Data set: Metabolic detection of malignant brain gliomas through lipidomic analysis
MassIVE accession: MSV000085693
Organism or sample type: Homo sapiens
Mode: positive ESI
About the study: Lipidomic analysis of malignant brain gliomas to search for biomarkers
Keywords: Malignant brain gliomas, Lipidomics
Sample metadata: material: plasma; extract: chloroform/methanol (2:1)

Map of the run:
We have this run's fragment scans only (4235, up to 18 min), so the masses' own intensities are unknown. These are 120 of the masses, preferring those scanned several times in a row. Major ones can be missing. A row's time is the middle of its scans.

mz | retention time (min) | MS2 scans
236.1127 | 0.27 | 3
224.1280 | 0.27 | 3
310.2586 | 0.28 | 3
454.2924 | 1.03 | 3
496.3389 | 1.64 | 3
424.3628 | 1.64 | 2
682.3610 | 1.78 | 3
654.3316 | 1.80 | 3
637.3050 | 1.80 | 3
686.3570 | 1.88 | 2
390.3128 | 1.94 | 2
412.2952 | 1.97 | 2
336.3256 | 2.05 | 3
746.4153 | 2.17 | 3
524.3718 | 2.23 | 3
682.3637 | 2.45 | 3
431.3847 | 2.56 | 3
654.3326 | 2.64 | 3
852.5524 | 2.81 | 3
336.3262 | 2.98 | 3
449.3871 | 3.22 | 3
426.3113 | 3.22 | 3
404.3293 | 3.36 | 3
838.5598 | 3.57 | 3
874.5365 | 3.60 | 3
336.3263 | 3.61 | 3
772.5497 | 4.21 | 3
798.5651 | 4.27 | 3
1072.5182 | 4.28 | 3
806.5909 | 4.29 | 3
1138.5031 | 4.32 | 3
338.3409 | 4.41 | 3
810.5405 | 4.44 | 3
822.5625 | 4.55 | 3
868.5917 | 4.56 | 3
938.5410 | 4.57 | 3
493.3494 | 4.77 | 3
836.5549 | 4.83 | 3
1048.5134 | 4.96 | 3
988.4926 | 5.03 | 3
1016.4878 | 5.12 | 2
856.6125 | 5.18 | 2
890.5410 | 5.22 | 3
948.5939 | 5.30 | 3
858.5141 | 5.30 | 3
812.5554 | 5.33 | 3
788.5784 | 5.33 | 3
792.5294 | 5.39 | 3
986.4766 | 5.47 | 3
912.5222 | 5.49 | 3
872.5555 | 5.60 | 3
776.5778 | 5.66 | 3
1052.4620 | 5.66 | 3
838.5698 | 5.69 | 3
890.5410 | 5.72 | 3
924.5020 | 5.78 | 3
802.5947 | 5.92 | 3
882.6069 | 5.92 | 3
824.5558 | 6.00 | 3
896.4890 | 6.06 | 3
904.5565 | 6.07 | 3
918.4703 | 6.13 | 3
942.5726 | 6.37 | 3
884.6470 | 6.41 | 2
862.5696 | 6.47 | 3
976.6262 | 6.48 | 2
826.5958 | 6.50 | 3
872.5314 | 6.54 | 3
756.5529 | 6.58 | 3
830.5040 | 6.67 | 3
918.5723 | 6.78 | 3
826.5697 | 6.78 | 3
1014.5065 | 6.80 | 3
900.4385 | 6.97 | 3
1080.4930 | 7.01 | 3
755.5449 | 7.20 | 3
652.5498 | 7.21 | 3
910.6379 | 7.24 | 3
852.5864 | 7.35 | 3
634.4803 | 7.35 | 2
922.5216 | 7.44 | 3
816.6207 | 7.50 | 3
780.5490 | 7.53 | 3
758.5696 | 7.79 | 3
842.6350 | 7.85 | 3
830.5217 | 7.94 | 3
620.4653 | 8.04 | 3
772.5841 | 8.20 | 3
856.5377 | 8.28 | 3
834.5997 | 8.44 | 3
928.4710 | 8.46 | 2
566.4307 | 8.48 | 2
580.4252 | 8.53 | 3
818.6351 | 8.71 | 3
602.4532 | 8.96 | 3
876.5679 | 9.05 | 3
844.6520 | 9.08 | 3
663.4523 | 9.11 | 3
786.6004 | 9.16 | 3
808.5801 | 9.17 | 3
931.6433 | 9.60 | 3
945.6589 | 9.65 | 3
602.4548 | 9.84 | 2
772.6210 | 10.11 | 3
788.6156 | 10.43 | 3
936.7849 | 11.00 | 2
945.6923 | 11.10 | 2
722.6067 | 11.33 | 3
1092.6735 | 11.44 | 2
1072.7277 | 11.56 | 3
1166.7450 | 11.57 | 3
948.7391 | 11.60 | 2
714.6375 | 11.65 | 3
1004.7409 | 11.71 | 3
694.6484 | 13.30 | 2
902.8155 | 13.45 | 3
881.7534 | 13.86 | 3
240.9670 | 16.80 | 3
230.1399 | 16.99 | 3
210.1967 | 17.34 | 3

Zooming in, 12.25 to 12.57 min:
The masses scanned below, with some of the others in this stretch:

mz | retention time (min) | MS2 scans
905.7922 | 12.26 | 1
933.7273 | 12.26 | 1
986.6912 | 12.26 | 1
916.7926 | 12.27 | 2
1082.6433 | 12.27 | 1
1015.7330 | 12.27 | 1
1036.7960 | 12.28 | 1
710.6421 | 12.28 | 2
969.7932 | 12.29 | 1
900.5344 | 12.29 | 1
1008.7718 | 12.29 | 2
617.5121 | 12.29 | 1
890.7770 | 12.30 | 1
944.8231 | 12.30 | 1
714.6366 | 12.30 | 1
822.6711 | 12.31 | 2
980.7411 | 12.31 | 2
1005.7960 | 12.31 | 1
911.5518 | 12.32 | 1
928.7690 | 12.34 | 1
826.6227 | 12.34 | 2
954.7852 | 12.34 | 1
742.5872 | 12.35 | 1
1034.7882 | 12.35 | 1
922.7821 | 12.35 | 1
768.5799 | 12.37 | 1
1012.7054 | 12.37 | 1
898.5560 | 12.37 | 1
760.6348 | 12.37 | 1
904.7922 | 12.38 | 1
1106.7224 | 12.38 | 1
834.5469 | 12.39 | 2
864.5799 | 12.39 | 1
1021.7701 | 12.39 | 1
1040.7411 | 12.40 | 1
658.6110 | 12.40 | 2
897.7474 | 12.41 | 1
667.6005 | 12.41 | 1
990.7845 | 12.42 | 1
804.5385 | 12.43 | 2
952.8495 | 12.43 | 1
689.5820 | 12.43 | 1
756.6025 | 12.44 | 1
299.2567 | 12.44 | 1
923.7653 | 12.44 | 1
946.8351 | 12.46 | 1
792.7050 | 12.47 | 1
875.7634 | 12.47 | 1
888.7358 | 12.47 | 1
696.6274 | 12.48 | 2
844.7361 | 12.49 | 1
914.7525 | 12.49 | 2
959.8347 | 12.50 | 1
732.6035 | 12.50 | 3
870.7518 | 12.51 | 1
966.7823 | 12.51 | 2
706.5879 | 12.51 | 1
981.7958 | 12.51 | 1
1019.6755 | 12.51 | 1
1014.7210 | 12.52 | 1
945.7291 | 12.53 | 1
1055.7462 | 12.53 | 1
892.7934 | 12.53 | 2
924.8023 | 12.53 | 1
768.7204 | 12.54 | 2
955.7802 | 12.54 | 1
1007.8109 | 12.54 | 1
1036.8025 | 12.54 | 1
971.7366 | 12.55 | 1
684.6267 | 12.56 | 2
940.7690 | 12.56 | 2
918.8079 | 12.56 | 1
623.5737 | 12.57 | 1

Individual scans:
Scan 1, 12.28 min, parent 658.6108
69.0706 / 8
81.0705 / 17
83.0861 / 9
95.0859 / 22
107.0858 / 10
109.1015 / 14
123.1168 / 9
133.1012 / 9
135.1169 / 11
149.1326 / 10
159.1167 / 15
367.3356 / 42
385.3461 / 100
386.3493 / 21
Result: Tentatively CCCCCCCCCCCCCCCC(=O)OC1CCC2(C)C3CCC4(C)C(C(C)CCCC(C)C)CCC4C3CC3OC32C1 or a related isomer (C43H76O3, [M+NH4]+). (p = 0.52).
Assigned peaks: m/z 69.0706 C5H9+; m/z 81.0705 C6H9+; m/z 83.0861 C6H11+; m/z 95.0859 C7H11+; m/z 107.0858 C8H11+; m/z 109.1015 C8H13+; m/z 123.1168 C9H15+; m/z 133.1012 C10H13+; m/z 135.1169 C10H15+; m/z 149.1326 C11H17+; m/z 159.1167 C12H15+; m/z 385.3461 C27H45O+
Possible structures for C43H76O3 [M+NH4]+ (probability): 0.19 CCCCCCCCCCCCCCCC(=O)OC1CCC2(C)C3CCC4(C)C(C(C)CCCC(C)C)CCC4C3CC3OC32C1; 0.07 CCCCCCCCCCCCCCCC(=O)OC1CC(O)CC2=CCC3C4CCC(C(C)CCCC(C)C)C4(C)CCC3C21C; 0.74 something else

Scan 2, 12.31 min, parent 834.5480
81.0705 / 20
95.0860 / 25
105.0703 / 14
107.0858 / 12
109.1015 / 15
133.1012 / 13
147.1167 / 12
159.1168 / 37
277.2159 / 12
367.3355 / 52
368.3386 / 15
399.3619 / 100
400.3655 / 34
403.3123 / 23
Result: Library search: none. No formula scored well. Low-mass fragments fit 159.1168 C12H15+, 147.1167 C11H15+, 133.1012 C10H13+, 109.1015 C8H13+, 107.0858 C8H11+, 105.0703 C8H9+, 95.0860 C7H11+, 81.0705 C6H9+.

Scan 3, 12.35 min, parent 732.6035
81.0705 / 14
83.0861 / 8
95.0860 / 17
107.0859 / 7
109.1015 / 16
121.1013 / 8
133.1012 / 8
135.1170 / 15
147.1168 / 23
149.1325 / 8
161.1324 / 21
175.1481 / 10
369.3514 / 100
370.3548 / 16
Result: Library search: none. No formula scored well. Low-mass fragments fit 161.1324 C12H17+, 149.1325 C11H17+, 147.1168 C11H15+, 135.1170 C10H15+, 133.1012 C10H13+, 121.1013 C9H13+, 109.1015 C8H13+, 107.0859 C8H11+, 95.0860 C7H11+, 83.0861 C6H11+, 81.0705 C6H9+.

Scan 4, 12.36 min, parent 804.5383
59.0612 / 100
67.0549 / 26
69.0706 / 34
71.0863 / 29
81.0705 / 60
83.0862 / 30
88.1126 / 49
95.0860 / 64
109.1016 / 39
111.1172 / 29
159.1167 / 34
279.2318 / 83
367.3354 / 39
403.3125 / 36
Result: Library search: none. No formula scored well. Low-mass fragments fit 159.1167 C12H15+, 111.1172 C8H15+, 109.1016 C8H13+, 95.0860 C7H11+, 88.1126 C5H14N+, 83.0862 C6H11+, 81.0705 C6H9+, 71.0863 C5H11+, 69.0706 C5H9+, 67.0549 C5H7+, 59.0612 C2H7N2+.

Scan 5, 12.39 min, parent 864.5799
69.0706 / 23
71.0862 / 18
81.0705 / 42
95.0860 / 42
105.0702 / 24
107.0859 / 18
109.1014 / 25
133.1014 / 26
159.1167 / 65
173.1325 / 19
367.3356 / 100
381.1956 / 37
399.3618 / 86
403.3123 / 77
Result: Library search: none. No formula scored well. Low-mass fragments fit 173.1325 C13H17+, 159.1167 C12H15+, 133.1014 C10H13+, 109.1014 C8H13+, 107.0859 C8H11+, 105.0702 C8H9+, 95.0860 C7H11+, 81.0705 C6H9+, 71.0862 C5H11+, 69.0706 C5H9+.

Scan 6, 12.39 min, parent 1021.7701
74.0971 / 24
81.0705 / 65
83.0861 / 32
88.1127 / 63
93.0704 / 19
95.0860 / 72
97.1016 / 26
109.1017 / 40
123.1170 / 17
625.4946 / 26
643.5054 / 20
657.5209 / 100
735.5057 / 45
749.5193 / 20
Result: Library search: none. No formula scored well. Low-mass fragments fit 123.1170 C9H15+, 109.1017 C8H13+, 97.1016 C7H13+, 95.0860 C7H11+, 93.0704 C7H9+, 88.1127 C5H14N+, 83.0861 C6H11+, 81.0705 C6H9+, 74.0971 C4H12N+.

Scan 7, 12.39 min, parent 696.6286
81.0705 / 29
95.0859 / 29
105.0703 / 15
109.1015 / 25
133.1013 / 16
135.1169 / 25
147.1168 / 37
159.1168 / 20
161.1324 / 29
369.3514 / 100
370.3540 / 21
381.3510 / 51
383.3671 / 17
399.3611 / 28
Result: Likely formula C46H78O3 ([M+NH4]+, ion C46H82NO3+). (p = 0.71).
Assigned peaks: m/z 81.0705 C6H9+; m/z 95.0859 C7H11+; m/z 105.0703 C8H9+; m/z 109.1015 C8H13+; m/z 133.1013 C10H13+; m/z 135.1169 C10H15+; m/z 147.1168 C11H15+; m/z 159.1168 C12H15+; m/z 161.1324 C12H17+; m/z 369.3514 C27H45+; m/z 381.3510 C28H45+; m/z 383.3671 C28H47+; m/z 399.3611 C28H47O+

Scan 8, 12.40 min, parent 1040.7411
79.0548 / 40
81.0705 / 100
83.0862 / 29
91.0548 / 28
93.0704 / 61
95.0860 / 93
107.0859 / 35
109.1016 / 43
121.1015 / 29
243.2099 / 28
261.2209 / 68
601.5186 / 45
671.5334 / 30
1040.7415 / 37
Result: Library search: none. No formula scored well. Low-mass fragments fit 121.1015 C9H13+, 109.1016 C8H13+, 107.0859 C8H11+, 95.0860 C7H11+, 93.0704 C7H9+, 91.0548 C7H7+, 83.0862 C6H11+, 81.0705 C6H9+, 79.0548 C6H7+. Possible markers: 91.0548 (benzyl or tropylium).

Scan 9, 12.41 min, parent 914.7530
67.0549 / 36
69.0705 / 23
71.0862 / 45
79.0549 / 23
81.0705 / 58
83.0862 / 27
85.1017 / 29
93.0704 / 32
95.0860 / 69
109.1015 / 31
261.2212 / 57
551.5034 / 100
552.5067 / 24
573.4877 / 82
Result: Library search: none. No formula scored well. Low-mass fragments fit 109.1015 C8H13+, 95.0860 C7H11+, 93.0704 C7H9+, 85.1017 C6H13+, 83.0862 C6H11+, 81.0705 C6H9+, 79.0549 C6H7+, 71.0862 C5H11+, 69.0705 C5H9+, 67.0549 C5H7+.

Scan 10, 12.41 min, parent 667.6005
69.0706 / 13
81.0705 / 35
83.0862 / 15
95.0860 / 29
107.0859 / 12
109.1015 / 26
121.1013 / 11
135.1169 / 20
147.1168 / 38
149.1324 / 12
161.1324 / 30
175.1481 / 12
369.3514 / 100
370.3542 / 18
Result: Likely the lipid CE 18:1;O (C45H78O3, [M+H]+). (p = 0.89).
Assigned peaks: m/z 69.0706 C5H9+; m/z 81.0705 C6H9+; m/z 83.0862 C6H11+; m/z 95.0860 C7H11+; m/z 107.0859 C8H11+; m/z 109.1015 C8H13+; m/z 121.1013 C9H13+; m/z 135.1169 C10H15+; m/z 147.1168 C11H15+; m/z 149.1324 C11H17+; m/z 161.1324 C12H17+; m/z 175.1481 C13H19+; m/z 369.3514 C27H45+

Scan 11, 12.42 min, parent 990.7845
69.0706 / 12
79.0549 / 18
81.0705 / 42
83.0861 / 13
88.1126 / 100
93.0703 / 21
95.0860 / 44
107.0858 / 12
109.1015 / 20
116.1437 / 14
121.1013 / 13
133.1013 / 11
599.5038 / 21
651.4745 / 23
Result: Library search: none. No formula scored well. Low-mass fragments fit 133.1013 C10H13+, 121.1013 C9H13+, 116.1437 C7H18N+, 109.1015 C8H13+, 107.0858 C8H11+, 95.0860 C7H11+, 93.0703 C7H9+, 88.1126 C5H14N+, 83.0861 C6H11+, 81.0705 C6H9+, 79.0549 C6H7+, 69.0706 C5H9+.

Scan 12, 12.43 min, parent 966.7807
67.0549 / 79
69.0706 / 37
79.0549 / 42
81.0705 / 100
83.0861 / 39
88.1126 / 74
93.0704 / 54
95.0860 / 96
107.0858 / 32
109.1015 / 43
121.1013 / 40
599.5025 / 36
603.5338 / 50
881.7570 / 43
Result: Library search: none. No formula scored well. Low-mass fragments fit 121.1013 C9H13+, 109.1015 C8H13+, 107.0858 C8H11+, 95.0860 C7H11+, 93.0704 C7H9+, 88.1126 C5H14N+, 83.0861 C6H11+, 81.0705 C6H9+, 79.0549 C6H7+, 69.0706 C5H9+, 67.0549 C5H7+.

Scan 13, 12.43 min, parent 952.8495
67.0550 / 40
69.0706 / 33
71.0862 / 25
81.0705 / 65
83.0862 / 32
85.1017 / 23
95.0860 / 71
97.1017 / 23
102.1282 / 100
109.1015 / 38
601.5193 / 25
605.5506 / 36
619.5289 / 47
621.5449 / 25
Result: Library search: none. No formula scored well. Low-mass fragments fit 109.1015 C8H13+, 102.1282 C6H16N+, 97.1017 C7H13+, 95.0860 C7H11+, 85.1017 C6H13+, 83.0862 C6H11+, 81.0705 C6H9+, 71.0862 C5H11+, 69.0706 C5H9+, 67.0550 C5H7+.

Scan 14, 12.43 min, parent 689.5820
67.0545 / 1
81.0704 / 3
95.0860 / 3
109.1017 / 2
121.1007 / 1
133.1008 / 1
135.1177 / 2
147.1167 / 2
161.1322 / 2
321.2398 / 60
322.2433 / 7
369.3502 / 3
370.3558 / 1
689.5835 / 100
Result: Elutes with scan 10, and together they fit one molecule, C45H78O3, as [M+H]+ there and [M+Na]+ here. Likely the lipid CE 18:1;O (C45H78O3, [M+Na]+). This ion alone may not settle the call. (p = 0.83).
Assigned peaks: m/z 81.0704 C6H9+; m/z 95.0860 C7H11+; m/z 109.1017 C8H13+; m/z 321.2398 C18H34NaO3+; m/z 689.5835 C45H78NaO3+ precursor

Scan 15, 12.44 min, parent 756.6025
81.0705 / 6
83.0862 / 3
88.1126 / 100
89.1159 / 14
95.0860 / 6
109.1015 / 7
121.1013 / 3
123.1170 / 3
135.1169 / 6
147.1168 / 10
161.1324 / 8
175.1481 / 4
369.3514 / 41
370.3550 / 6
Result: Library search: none. No formula scored well. Low-mass fragments fit 161.1324 C12H17+, 147.1168 C11H15+, 135.1169 C10H15+, 109.1015 C8H13+, 95.0860 C7H11+, 88.1126 C5H14N+, 81.0705 C6H9+.

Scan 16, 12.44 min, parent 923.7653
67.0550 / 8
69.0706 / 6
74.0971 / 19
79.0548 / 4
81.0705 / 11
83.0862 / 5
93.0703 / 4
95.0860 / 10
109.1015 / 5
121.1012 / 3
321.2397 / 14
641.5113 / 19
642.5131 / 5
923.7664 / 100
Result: Ion formula probably C57H104NaO7+.
Assigned peaks: m/z 67.0550 C5H7+; m/z 69.0706 C5H9+; m/z 79.0548 C6H7+; m/z 81.0705 C6H9+; m/z 83.0862 C6H11+; m/z 93.0703 C7H9+; m/z 95.0860 C7H11+; m/z 109.1015 C8H13+; m/z 121.1012 C9H13+; m/z 321.2397 C18H34NaO3+; m/z 641.5113 C39H70NaO5+; m/z 923.7664 C57H104NaO7+ precursor

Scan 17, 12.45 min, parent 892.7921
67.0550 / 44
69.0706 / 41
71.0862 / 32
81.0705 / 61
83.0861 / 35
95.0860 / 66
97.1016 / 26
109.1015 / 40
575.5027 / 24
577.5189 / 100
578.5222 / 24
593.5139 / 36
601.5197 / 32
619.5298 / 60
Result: Likely formula C55H102O7 ([M+NH4]+, ion C55H106NO7+). (p = 0.93). Likely class: Glycerolipids.
Assigned peaks: m/z 67.0550 C5H7+; m/z 69.0706 C5H9+; m/z 71.0862 C5H11+; m/z 81.0705 C6H9+; m/z 83.0861 C6H11+; m/z 95.0860 C7H11+; m/z 97.1016 C7H13+; m/z 109.1015 C8H13+; m/z 575.5027 C37H67O4+; m/z 577.5189 C37H69O4+; m/z 593.5139 C37H69O5+; m/z 619.5298 C39H71O5+

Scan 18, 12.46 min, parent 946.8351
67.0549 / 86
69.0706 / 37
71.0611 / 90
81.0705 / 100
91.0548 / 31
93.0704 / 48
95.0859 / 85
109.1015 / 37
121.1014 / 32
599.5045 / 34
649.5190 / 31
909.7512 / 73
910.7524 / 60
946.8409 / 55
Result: Ion formula probably C59H112NO7+.
Assigned peaks: m/z 67.0549 C5H7+; m/z 69.0706 C5H9+; m/z 81.0705 C6H9+; m/z 91.0548 C7H7+; m/z 93.0704 C7H9+; m/z 95.0859 C7H11+; m/z 109.1015 C8H13+; m/z 121.1014 C9H13+; m/z 946.8409 C59H112NO7+ precursor

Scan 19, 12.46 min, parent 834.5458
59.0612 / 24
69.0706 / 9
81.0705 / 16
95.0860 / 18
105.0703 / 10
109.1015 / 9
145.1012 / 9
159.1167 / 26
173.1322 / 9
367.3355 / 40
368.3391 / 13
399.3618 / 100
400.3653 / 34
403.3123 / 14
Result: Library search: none. No formula scored well. Low-mass fragments fit 159.1167 C12H15+, 145.1012 C11H13+, 109.1015 C8H13+, 105.0703 C8H9+, 95.0860 C7H11+, 81.0705 C6H9+, 69.0706 C5H9+, 59.0612 C2H7N2+.

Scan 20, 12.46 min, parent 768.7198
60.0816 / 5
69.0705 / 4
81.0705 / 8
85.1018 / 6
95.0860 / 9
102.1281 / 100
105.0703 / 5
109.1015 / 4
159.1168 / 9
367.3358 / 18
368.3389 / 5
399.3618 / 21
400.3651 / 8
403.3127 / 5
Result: Ion formula probably C51H94NO3+. (p = 0.52).
Assigned peaks: m/z 69.0705 C5H9+; m/z 81.0705 C6H9+; m/z 85.1018 C6H13+; m/z 95.0860 C7H11+; m/z 105.0703 C8H9+; m/z 109.1015 C8H13+; m/z 159.1168 C12H15+; m/z 367.3358 C27H43+; m/z 399.3618 C28H47O+

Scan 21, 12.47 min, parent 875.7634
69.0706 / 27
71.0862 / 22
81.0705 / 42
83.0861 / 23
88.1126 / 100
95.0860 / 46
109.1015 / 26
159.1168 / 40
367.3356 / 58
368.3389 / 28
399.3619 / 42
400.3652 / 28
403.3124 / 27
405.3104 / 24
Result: Appears at about the same time as scan 17, and together they fit one molecule, C55H102O7, as [M+NH4]+ there and [M+H]+ here. That would make the ion C55H103O7+.
Assigned peaks: m/z 69.0706 C5H9+; m/z 71.0862 C5H11+; m/z 81.0705 C6H9+; m/z 83.0861 C6H11+; m/z 95.0860 C7H11+; m/z 109.1015 C8H13+; m/z 159.1168 C12H15+; m/z 367.3356 C27H43+; m/z 399.3619 C28H47O+

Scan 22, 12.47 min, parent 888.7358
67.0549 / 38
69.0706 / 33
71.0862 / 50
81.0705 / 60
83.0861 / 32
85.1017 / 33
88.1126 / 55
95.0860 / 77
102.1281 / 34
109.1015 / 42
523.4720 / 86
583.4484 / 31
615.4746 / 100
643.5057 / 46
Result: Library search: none. No formula scored well. Low-mass fragments fit 109.1015 C8H13+, 102.1281 C6H16N+, 95.0860 C7H11+, 88.1126 C5H14N+, 85.1017 C6H13+, 83.0861 C6H11+, 81.0705 C6H9+, 71.0862 C5H11+, 69.0706 C5H9+, 67.0549 C5H7+.

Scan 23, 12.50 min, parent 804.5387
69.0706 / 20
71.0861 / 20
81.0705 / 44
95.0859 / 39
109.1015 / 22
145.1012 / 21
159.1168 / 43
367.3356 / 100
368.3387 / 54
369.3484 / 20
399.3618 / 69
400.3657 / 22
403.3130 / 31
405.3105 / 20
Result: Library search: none. No formula scored well. Low-mass fragments fit 159.1168 C12H15+, 145.1012 C11H13+, 109.1015 C8H13+, 95.0859 C7H11+, 81.0705 C6H9+, 71.0861 C5H11+, 69.0706 C5H9+.

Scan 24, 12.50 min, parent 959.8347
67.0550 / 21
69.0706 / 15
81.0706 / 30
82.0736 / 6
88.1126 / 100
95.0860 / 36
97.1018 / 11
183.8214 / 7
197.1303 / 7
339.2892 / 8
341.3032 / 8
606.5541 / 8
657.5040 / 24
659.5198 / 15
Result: Ion formula probably C59H111N2O7+. This ion alone may not settle the call. (p = 0.72).
Assigned peaks: m/z 67.0550 C5H7+; m/z 69.0706 C5H9+; m/z 81.0706 C6H9+; m/z 88.1126 C5H14N+; m/z 95.0860 C7H11+; m/z 97.1018 C7H13+; m/z 197.1303 C10H17N2O2+; m/z 339.2892 C21H39O3+

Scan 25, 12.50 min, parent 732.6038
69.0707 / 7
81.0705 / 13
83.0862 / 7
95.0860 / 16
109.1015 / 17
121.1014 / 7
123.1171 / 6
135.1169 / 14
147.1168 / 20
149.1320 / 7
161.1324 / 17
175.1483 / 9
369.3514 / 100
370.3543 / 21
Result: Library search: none. No formula scored well. Low-mass fragments fit 161.1324 C12H17+, 147.1168 C11H15+, 135.1169 C10H15+, 123.1171 C9H15+, 121.1014 C9H13+, 109.1015 C8H13+, 95.0860 C7H11+, 83.0862 C6H11+, 81.0705 C6H9+, 69.0707 C5H9+.

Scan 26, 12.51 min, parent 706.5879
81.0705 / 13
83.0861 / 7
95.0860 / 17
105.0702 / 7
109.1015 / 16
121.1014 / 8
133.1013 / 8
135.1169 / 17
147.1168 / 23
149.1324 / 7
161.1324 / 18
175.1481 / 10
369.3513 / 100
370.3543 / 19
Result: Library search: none. No formula scored well. Low-mass fragments fit 161.1324 C12H17+, 149.1324 C11H17+, 147.1168 C11H15+, 135.1169 C10H15+, 133.1013 C10H13+, 121.1014 C9H13+, 109.1015 C8H13+, 105.0702 C8H9+, 95.0860 C7H11+, 83.0861 C6H11+, 81.0705 C6H9+.

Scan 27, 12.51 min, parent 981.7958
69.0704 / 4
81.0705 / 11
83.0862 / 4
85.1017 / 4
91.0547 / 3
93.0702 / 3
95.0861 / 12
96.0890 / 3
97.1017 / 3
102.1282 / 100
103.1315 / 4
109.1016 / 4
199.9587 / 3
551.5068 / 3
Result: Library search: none. No formula scored well. Low-mass fragments fit 102.1282 C6H16N+, 95.0861 C7H11+, 81.0705 C6H9+.

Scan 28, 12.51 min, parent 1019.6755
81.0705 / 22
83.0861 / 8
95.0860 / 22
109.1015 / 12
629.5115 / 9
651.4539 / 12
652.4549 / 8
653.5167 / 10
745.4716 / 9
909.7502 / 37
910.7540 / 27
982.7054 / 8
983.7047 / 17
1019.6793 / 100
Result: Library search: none. No formula scored well. Losses from the precursor: HCl to 983.7047. Low-mass fragments fit 109.1015 C8H13+, 95.0860 C7H11+, 83.0861 C6H11+, 81.0705 C6H9+.

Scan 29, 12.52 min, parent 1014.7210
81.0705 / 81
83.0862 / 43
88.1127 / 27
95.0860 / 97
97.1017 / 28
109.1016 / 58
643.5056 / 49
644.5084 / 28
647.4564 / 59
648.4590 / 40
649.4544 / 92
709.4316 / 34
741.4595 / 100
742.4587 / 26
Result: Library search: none. No formula scored well. Low-mass fragments fit 109.1016 C8H13+, 97.1017 C7H13+, 95.0860 C7H11+, 88.1127 C5H14N+, 83.0862 C6H11+, 81.0705 C6H9+.

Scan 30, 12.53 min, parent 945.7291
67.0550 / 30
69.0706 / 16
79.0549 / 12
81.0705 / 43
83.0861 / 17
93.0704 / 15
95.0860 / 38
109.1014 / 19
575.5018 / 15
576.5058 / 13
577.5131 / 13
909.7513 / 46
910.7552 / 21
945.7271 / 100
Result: Ion formula probably C59H102KO6+. This ion alone may not settle the call. (p = 0.83).
Assigned peaks: m/z 67.0550 C5H7+; m/z 69.0706 C5H9+; m/z 79.0549 C6H7+; m/z 81.0705 C6H9+; m/z 83.0861 C6H11+; m/z 93.0704 C7H9+; m/z 95.0860 C7H11+; m/z 109.1014 C8H13+; m/z 575.5018 C37H67O4+; m/z 576.5058 C39H69K+•; m/z 577.5131 C39H70K+; m/z 945.7271 C59H102KO6+ precursor

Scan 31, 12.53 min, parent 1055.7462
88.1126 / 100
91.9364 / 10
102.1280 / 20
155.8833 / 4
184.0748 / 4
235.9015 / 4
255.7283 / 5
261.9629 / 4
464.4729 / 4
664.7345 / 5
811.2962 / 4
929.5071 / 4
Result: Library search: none. No formula scored well. Low-mass fragments fit 102.1280 C6H16N+, 88.1126 C5H14N+.

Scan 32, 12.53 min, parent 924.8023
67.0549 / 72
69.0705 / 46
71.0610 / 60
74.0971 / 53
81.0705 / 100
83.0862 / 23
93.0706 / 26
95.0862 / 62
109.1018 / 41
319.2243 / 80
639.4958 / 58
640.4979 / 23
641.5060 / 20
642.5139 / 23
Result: The ion is C59H106NO6+. (p = 0.98). Likely class: Glycerolipids. A better scan would help confirm this.
Assigned peaks: m/z 67.0549 C5H7+; m/z 69.0705 C5H9+; m/z 81.0705 C6H9+; m/z 83.0862 C6H11+; m/z 93.0706 C7H9+; m/z 95.0862 C7H11+; m/z 109.1018 C8H13+; m/z 641.5060 C40H67NO5+•; m/z 642.5139 C40H68NO5+

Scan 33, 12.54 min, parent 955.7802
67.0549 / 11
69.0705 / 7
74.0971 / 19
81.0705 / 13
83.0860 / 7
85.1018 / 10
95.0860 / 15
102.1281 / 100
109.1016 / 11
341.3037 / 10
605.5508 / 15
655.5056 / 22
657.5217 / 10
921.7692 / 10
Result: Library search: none. No formula scored well. Low-mass fragments fit 109.1016 C8H13+, 102.1281 C6H16N+, 95.0860 C7H11+, 85.1018 C6H13+, 83.0860 C6H11+, 81.0705 C6H9+, 74.0971 C4H12N+, 69.0705 C5H9+, 67.0549 C5H7+.

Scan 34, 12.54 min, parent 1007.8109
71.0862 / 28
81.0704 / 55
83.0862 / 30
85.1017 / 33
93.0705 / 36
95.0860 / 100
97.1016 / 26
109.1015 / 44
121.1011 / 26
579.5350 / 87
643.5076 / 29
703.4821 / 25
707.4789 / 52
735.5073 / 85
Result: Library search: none. No formula scored well. Low-mass fragments fit 121.1011 C9H13+, 109.1015 C8H13+, 97.1016 C7H13+, 95.0860 C7H11+, 93.0705 C7H9+, 85.1017 C6H13+, 83.0862 C6H11+, 81.0704 C6H9+, 71.0862 C5H11+.

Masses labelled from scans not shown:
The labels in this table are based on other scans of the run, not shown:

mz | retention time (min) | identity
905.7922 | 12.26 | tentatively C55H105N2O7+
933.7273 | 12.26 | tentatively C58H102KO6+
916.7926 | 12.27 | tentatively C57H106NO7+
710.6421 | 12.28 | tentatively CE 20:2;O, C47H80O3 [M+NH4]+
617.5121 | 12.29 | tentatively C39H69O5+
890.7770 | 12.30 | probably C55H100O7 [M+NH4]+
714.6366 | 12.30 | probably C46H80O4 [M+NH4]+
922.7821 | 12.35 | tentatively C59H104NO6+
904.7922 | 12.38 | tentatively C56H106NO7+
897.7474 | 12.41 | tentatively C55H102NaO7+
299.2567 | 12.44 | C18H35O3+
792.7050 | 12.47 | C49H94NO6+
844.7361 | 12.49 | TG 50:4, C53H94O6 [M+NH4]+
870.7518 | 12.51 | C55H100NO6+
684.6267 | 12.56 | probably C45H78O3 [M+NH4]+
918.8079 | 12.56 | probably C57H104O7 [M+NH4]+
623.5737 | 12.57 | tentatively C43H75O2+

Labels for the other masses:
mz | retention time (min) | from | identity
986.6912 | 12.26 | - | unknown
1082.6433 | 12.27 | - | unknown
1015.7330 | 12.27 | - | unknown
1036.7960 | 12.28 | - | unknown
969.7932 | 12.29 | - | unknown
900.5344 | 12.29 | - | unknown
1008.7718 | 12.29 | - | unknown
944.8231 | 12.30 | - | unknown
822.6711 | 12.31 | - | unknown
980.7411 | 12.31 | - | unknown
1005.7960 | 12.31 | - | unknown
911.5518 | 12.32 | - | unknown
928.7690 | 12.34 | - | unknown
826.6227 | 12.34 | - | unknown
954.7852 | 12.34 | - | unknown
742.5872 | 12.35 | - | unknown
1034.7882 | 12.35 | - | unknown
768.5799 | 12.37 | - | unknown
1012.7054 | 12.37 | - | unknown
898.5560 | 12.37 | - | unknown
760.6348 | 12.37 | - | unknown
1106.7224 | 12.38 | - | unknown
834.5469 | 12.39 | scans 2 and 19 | unknown
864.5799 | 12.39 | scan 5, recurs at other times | unknown (perhaps background, or a peak's tail)
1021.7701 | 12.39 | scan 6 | unknown
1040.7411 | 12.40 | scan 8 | unknown
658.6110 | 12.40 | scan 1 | tentatively CCCCCCCCCCCCCCCC(=O)OC1CCC2(C)C3CCC4(C)C(C(C)CCCC(C)C)CCC4C3CC3OC32C1 or an isomer, C43H76O3 [M+NH4]+
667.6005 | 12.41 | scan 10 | likely CE 18:1;O, C45H78O3 [M+H]+
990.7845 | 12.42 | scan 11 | unknown
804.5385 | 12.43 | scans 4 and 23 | unknown
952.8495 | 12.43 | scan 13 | unknown
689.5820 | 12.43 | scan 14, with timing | probably [M+Na]+ of the molecule that gives 667.6005 (likely CE 18:1;O)
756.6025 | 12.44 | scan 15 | unknown
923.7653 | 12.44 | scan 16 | tentatively C57H104NaO7+
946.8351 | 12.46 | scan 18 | tentatively C59H112NO7+
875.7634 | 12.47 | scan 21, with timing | probably [M+H]+ of the molecule that gives 892.7934 (C55H102O7)
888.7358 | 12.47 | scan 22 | unknown
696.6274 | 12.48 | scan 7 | probably C46H78O3 [M+NH4]+
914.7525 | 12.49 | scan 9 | unknown
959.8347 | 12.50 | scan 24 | tentatively C59H111N2O7+
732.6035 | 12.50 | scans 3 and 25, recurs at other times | unknown (perhaps background, or a peak's tail)
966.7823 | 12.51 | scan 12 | unknown
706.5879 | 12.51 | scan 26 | unknown
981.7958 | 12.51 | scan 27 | unknown
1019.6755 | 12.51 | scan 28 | unknown
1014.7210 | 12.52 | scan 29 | unknown
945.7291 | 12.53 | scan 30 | tentatively C59H102KO6+
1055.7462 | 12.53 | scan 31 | unknown
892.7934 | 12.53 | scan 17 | probably C55H102O7 [M+NH4]+
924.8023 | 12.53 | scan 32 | probably C59H106NO6+
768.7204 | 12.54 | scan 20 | tentatively C51H94NO3+
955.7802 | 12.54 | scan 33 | unknown
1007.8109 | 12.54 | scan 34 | unknown
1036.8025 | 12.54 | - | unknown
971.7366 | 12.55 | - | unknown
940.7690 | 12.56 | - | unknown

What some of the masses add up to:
- At 12.41 min, 2 masses probably come from one molecule, likely CE 18:1;O (C45H78O3): 667.6005 [M+H]+ and 689.5820 [M+Na]+.
- At 12.53 min, 2 masses probably come from one molecule, C55H102O7: 892.7934 [M+NH4]+ and 875.7634 [M+H]+.